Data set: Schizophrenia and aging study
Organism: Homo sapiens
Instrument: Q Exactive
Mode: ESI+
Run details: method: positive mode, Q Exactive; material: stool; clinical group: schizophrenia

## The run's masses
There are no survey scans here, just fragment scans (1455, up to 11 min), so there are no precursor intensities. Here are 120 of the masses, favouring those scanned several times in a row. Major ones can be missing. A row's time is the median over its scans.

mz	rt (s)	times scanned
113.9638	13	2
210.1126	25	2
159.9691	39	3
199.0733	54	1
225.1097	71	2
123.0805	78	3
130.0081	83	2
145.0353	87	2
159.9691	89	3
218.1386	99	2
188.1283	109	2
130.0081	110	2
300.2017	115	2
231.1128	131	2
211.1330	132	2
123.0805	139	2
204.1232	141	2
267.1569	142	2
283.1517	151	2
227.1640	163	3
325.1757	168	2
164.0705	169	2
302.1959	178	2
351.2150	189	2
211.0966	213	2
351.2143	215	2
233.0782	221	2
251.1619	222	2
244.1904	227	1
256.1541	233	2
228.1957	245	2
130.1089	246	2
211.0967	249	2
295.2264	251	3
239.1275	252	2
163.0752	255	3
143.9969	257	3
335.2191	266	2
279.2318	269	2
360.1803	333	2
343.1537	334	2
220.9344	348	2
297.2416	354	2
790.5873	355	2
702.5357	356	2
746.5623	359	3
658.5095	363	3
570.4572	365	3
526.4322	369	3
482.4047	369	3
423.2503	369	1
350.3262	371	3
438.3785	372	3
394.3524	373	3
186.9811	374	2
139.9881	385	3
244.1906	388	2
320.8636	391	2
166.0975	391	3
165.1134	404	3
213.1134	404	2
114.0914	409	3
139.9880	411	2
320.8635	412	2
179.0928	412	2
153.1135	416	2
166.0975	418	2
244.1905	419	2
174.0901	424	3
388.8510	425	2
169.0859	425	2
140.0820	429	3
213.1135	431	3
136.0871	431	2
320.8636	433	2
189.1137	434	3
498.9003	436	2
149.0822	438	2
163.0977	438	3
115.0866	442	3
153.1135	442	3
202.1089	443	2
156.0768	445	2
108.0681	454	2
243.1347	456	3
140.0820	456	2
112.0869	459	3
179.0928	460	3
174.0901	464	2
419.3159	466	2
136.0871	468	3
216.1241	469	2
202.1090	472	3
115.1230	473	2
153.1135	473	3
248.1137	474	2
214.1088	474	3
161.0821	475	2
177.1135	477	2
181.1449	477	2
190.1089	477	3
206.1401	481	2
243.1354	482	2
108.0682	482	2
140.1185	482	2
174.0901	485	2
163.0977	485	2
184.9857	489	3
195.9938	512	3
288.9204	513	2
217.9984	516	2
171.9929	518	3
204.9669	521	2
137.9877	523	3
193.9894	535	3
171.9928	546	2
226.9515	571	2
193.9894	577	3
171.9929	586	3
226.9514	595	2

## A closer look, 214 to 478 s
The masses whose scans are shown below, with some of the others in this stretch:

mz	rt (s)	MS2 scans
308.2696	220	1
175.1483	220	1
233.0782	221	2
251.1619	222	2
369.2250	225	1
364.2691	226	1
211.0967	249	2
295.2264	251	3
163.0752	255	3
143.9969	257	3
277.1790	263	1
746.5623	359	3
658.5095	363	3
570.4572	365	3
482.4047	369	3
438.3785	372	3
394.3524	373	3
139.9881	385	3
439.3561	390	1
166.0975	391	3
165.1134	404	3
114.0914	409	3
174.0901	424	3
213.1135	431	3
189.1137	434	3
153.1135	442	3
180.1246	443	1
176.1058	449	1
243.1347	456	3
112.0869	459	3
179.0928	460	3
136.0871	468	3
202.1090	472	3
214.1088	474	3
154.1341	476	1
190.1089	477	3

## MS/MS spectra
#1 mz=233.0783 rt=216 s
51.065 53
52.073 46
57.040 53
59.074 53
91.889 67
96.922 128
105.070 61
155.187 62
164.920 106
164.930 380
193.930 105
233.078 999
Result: Reads as inorganic or metal-containing ion. A better scan would help confirm this.

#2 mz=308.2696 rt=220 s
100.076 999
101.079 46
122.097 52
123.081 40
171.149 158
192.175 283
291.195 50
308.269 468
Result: Ranked ion formulas (unconfirmed): C18H34N3O+, score 0.44. By mass alone: 171.149 C9H19N2O+, 122.097 C8H12N+, 100.076 C5H10NO+.

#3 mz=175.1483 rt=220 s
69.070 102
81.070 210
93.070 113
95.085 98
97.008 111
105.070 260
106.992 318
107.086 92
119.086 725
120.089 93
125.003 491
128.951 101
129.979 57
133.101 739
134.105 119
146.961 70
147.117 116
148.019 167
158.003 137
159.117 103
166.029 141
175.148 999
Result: Composition C13H19+; not identified further.
Fragment ions:
69.070: C5H9+
81.070: C6H9+ loss of C7H10
93.070: C7H9+ loss of C6H10
95.085: C7H11+ loss of C6H8
105.070: C8H9+ loss of C5H10
107.086: C8H11+ loss of C5H8
119.086: C9H11+ loss of C4H8
133.101: C10H13+ loss of C3H6
147.117: C11H15+ loss of C2H4
159.117: C12H15+ loss of CH4
175.148: C13H19+ (precursor)

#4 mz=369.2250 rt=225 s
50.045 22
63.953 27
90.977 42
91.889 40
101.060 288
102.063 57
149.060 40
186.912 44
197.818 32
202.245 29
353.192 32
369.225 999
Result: Ion C18H34NaO6+, likely [M+Na]+ of C18H34O6; structure open. Another ion of the same compound would help confirm this.
Fragment ions:
101.060: C5H9O2+
149.060: C9H9O2+
369.225: C18H34NaO6+ (precursor)

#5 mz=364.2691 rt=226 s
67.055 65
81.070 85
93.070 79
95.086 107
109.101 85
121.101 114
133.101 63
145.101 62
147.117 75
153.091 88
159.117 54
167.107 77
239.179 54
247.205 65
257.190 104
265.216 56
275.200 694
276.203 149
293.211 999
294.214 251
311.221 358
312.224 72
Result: Comes out with scan 4, and together they fit one molecule, C18H34O6, as [M+Na]+ there and [M+NH4]+ here. So this ion is probably C18H38NO6+.
Candidates for C18H34O6 [M+NH4]+, with the chance of each:
Phloionic acid, O=C(O)CCCCCCCC(O)C(O)CCCCCCCC(=O)O 46%
not listed 54%
Fragment ions:
67.055: C5H7+
81.070: C6H9+
93.070: C7H9+
95.086: C7H11+
109.101: C8H13+
121.101: C9H13+
133.101: C10H13+
145.101: C11H13+
147.117: C11H15+
153.091: C9H13O2+
159.117: C12H15+
167.107: C10H15O2+
247.205: C17H27O+
265.216: C17H29O2+
275.200: C18H27O2+
293.211: C18H29O3+
311.221: C18H31O4+ loss of 2 H2O + NH3

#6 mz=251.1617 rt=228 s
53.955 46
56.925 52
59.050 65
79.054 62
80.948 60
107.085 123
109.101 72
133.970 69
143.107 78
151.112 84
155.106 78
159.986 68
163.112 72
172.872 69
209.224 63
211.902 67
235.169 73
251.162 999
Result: Composition C13H24NaO3+; not identified further. A better scan would help confirm this.
Fragment ions:
59.050: C3H7O+
79.054: C6H7+
107.085: C8H11+
109.101: C8H13+
143.107: C8H15O2+
151.112: C10H15O+
155.106: C9H15O2+ loss of C4H9NaO
163.112: C11H15O+
251.162: C13H24NaO3+ (precursor)

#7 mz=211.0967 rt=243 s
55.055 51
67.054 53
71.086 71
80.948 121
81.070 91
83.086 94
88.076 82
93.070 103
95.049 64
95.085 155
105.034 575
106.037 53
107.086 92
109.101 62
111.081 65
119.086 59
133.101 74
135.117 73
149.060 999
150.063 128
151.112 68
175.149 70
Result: Ion C11H15O4+, likely [M+H]+ of C11H14O4; structure open. Likely class: Benzene and substituted derivatives.
Candidates for C11H14O4 [M+H]+, with the chance of each:
2-(2-Hydroxyethoxy)ethyl benzoate, O=C(OCCOCCO)c1ccccc1 44%
not listed 56%
Fragment ions:
55.055: C4H7+
67.054: C5H7+
71.086: C5H11+
81.070: C6H9+
83.086: C6H11+
93.070: C7H9+
95.049: C6H7O+
95.085: C7H11+
105.034: C7H5O+
107.086: C8H11+
109.101: C8H13+
111.081: C7H11O+
119.086: C9H11+ loss of C2H4O4
133.101: C10H13+ loss of CH2O4
149.060: C9H9O2+ loss of C2H6O2

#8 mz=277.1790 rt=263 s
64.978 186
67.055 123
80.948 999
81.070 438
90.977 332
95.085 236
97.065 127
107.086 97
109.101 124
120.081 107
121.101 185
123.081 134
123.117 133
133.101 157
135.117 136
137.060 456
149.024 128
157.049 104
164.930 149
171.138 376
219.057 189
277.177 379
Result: By mass alone: 171.138 C10H19O2+, 137.060 C8H9O2+, 135.117 C10H15+, 133.101 C10H13+, 123.117 C9H15+, 123.081 C8H11O+, 121.101 C9H13+, 109.101 C8H13+, 107.086 C8H11+, 97.065 C6H9O+, 95.085 C7H11+, 81.070 C6H9+, 67.055 C5H7+.

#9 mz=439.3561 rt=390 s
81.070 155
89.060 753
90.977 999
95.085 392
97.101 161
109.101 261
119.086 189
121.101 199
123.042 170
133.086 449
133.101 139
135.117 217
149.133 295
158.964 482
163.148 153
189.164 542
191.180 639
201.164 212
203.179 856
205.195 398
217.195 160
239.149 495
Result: Composition C30H47O2+; not identified further. Likely class: Prenol lipids.
Candidates, with the chance of each:
Oleanolic acid, CC1(C)CCC2(C(=O)O)CCC3(C)C(=CCC4C5(C)CCC(O)C(C)(C)C5CCC43C)C2C1 as [M+H-H2O]+ 15%
CC1(C)CCC2(C(=O)O)CCC3(C)C(=CCC4C5(C)CC=CC(C)(C)C5CCC43C)C2C1 as [M+H]+ 8%
Ursolic acid (Malol), CC1CC(C(=O)O)C2CCC3(C)C(=CCC4C5(C)CCC(O)C(C)(C)C5CCC43C)C2C1C as [M+H-H2O]+ 6%
Betulinic Acid, C=C(C)C1CCC2(C(=O)O)CCC3(C)C(CCC4C5(C)CCC(O)C(C)(C)C5CCC43C)C12 as [M+H-H2O]+ 6%
CC1CCC2(C(=O)O)CCC3(C)C(=CCC4C5(C)CC=CC(C)(C)C5CCC43C)C2C1C as [M+H]+ 4%
not listed 61%
Fragment ions:
81.070: C6H9+
95.085: C7H11+
97.101: C7H13+
109.101: C8H13+
119.086: C9H11+
121.101: C9H13+
133.101: C10H13+
135.117: C10H15+
149.133: C11H17+
163.148: C12H19+
189.164: C14H21+
191.180: C14H23+
201.164: C15H21+
203.179: C15H23+
205.195: C15H25+
217.195: C16H25+

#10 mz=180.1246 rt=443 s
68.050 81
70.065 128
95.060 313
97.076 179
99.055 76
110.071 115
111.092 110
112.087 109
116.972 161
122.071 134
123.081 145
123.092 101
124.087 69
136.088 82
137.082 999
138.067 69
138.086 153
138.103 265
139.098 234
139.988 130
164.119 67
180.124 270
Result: Composition C8H14N5+; not identified further.
Fragment ions:
68.050: C4H6N+
70.065: C4H8N+
95.060: C5H7N2+ loss of C3H7N3
97.076: C5H9N2+ loss of C3H5N3
110.071: C5H8N3+ loss of C3H6N2
111.092: C6H11N2+ loss of C2H3N3
112.087: C5H10N3+ loss of C3H4N2
122.071: C6H8N3+ loss of C2H6N2
123.092: C7H11N2+ loss of CH3N3
124.087: C6H10N3+ loss of C2H4N2
136.088: C7H10N3+ loss of CH4N2
137.082: C6H9N4+ loss of C2H5N
138.103: C7H12N3+ loss of CH2N2
139.098: C6H11N4+ loss of C2H3N
180.124: C8H14N5+ (precursor)

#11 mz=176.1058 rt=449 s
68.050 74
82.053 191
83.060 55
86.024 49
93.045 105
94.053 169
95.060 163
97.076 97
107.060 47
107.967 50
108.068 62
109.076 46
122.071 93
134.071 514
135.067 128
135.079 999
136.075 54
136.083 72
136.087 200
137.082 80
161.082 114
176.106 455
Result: By mass alone: 161.082 C8H9N4+, 137.082 C6H9N4+, 136.087 C7H10N3+, 135.067 C6H7N4+, 134.071 C7H8N3+, 122.071 C6H8N3+, 68.050 C4H6N+.

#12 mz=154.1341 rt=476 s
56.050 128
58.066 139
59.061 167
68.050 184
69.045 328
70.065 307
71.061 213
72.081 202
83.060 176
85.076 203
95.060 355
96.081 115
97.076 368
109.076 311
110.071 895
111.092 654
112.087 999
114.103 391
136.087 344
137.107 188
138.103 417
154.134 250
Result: Ion C8H16N3+, likely [M+H]+ of C8H15N3; structure open.
Fragment ions:
56.050: C3H6N+ loss of C5H10N2
58.066: C3H8N+ loss of C5H8N2
59.061: C2H7N2+ loss of C6H9N
68.050: C4H6N+ loss of C4H10N2
69.045: C3H5N2+ loss of C5H11N
70.065: C4H8N+ loss of C4H8N2
71.061: C3H7N2+ loss of C5H9N
72.081: C4H10N+ loss of C4H6N2
83.060: C4H7N2+ loss of C4H9N
85.076: C4H9N2+ loss of C4H7N
95.060: C5H7N2+ loss of C3H9N
96.081: C6H10N+ loss of C2H6N2
97.076: C5H9N2+ loss of C3H7N
109.076: C6H9N2+ loss of C2H7N
110.071: C5H8N3+ loss of C3H8
111.092: C6H11N2+ loss of C2H5N
112.087: C5H10N3+ loss of C3H6
114.103: C5H12N3+ loss of C3H4
137.107: C8H13N2+ loss of NH3
138.103: C7H12N3+ loss of CH4
154.134: C8H16N3+ (precursor)

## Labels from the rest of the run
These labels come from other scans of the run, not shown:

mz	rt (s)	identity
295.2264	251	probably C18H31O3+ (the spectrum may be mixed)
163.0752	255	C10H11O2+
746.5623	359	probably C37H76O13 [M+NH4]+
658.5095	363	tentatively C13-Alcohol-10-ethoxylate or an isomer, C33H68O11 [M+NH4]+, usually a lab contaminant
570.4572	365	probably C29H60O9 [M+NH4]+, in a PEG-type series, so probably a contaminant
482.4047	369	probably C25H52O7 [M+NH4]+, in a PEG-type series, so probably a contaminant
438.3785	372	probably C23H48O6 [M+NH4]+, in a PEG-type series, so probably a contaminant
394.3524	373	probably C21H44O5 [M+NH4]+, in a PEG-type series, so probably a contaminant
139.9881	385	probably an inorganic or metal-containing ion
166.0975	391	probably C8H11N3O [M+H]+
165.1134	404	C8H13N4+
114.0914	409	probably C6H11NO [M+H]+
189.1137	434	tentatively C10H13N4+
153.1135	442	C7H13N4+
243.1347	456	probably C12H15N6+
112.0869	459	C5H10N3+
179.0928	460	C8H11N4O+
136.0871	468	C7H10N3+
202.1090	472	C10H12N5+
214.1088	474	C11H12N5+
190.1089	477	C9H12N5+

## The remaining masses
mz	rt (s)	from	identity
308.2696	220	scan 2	no label
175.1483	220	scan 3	C13H19+
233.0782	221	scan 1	probably an inorganic or metal-containing ion
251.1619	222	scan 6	probably C13H24NaO3+
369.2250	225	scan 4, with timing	probably [M+Na]+ of the molecule that gives 364.2691 (C18H34O6)
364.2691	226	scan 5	probably C18H34O6 [M+NH4]+
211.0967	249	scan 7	probably C11H14O4 [M+H]+
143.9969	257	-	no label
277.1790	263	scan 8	no label
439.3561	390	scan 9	C30H47O2+
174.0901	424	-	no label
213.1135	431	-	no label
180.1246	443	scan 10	C8H14N5+
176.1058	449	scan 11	no label
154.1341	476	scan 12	probably C8H15N3 [M+H]+

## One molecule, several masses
- At 226 s, 2 masses probably come from one molecule, C18H34O6: 364.2691 [M+NH4]+ and 369.2250 [M+Na]+.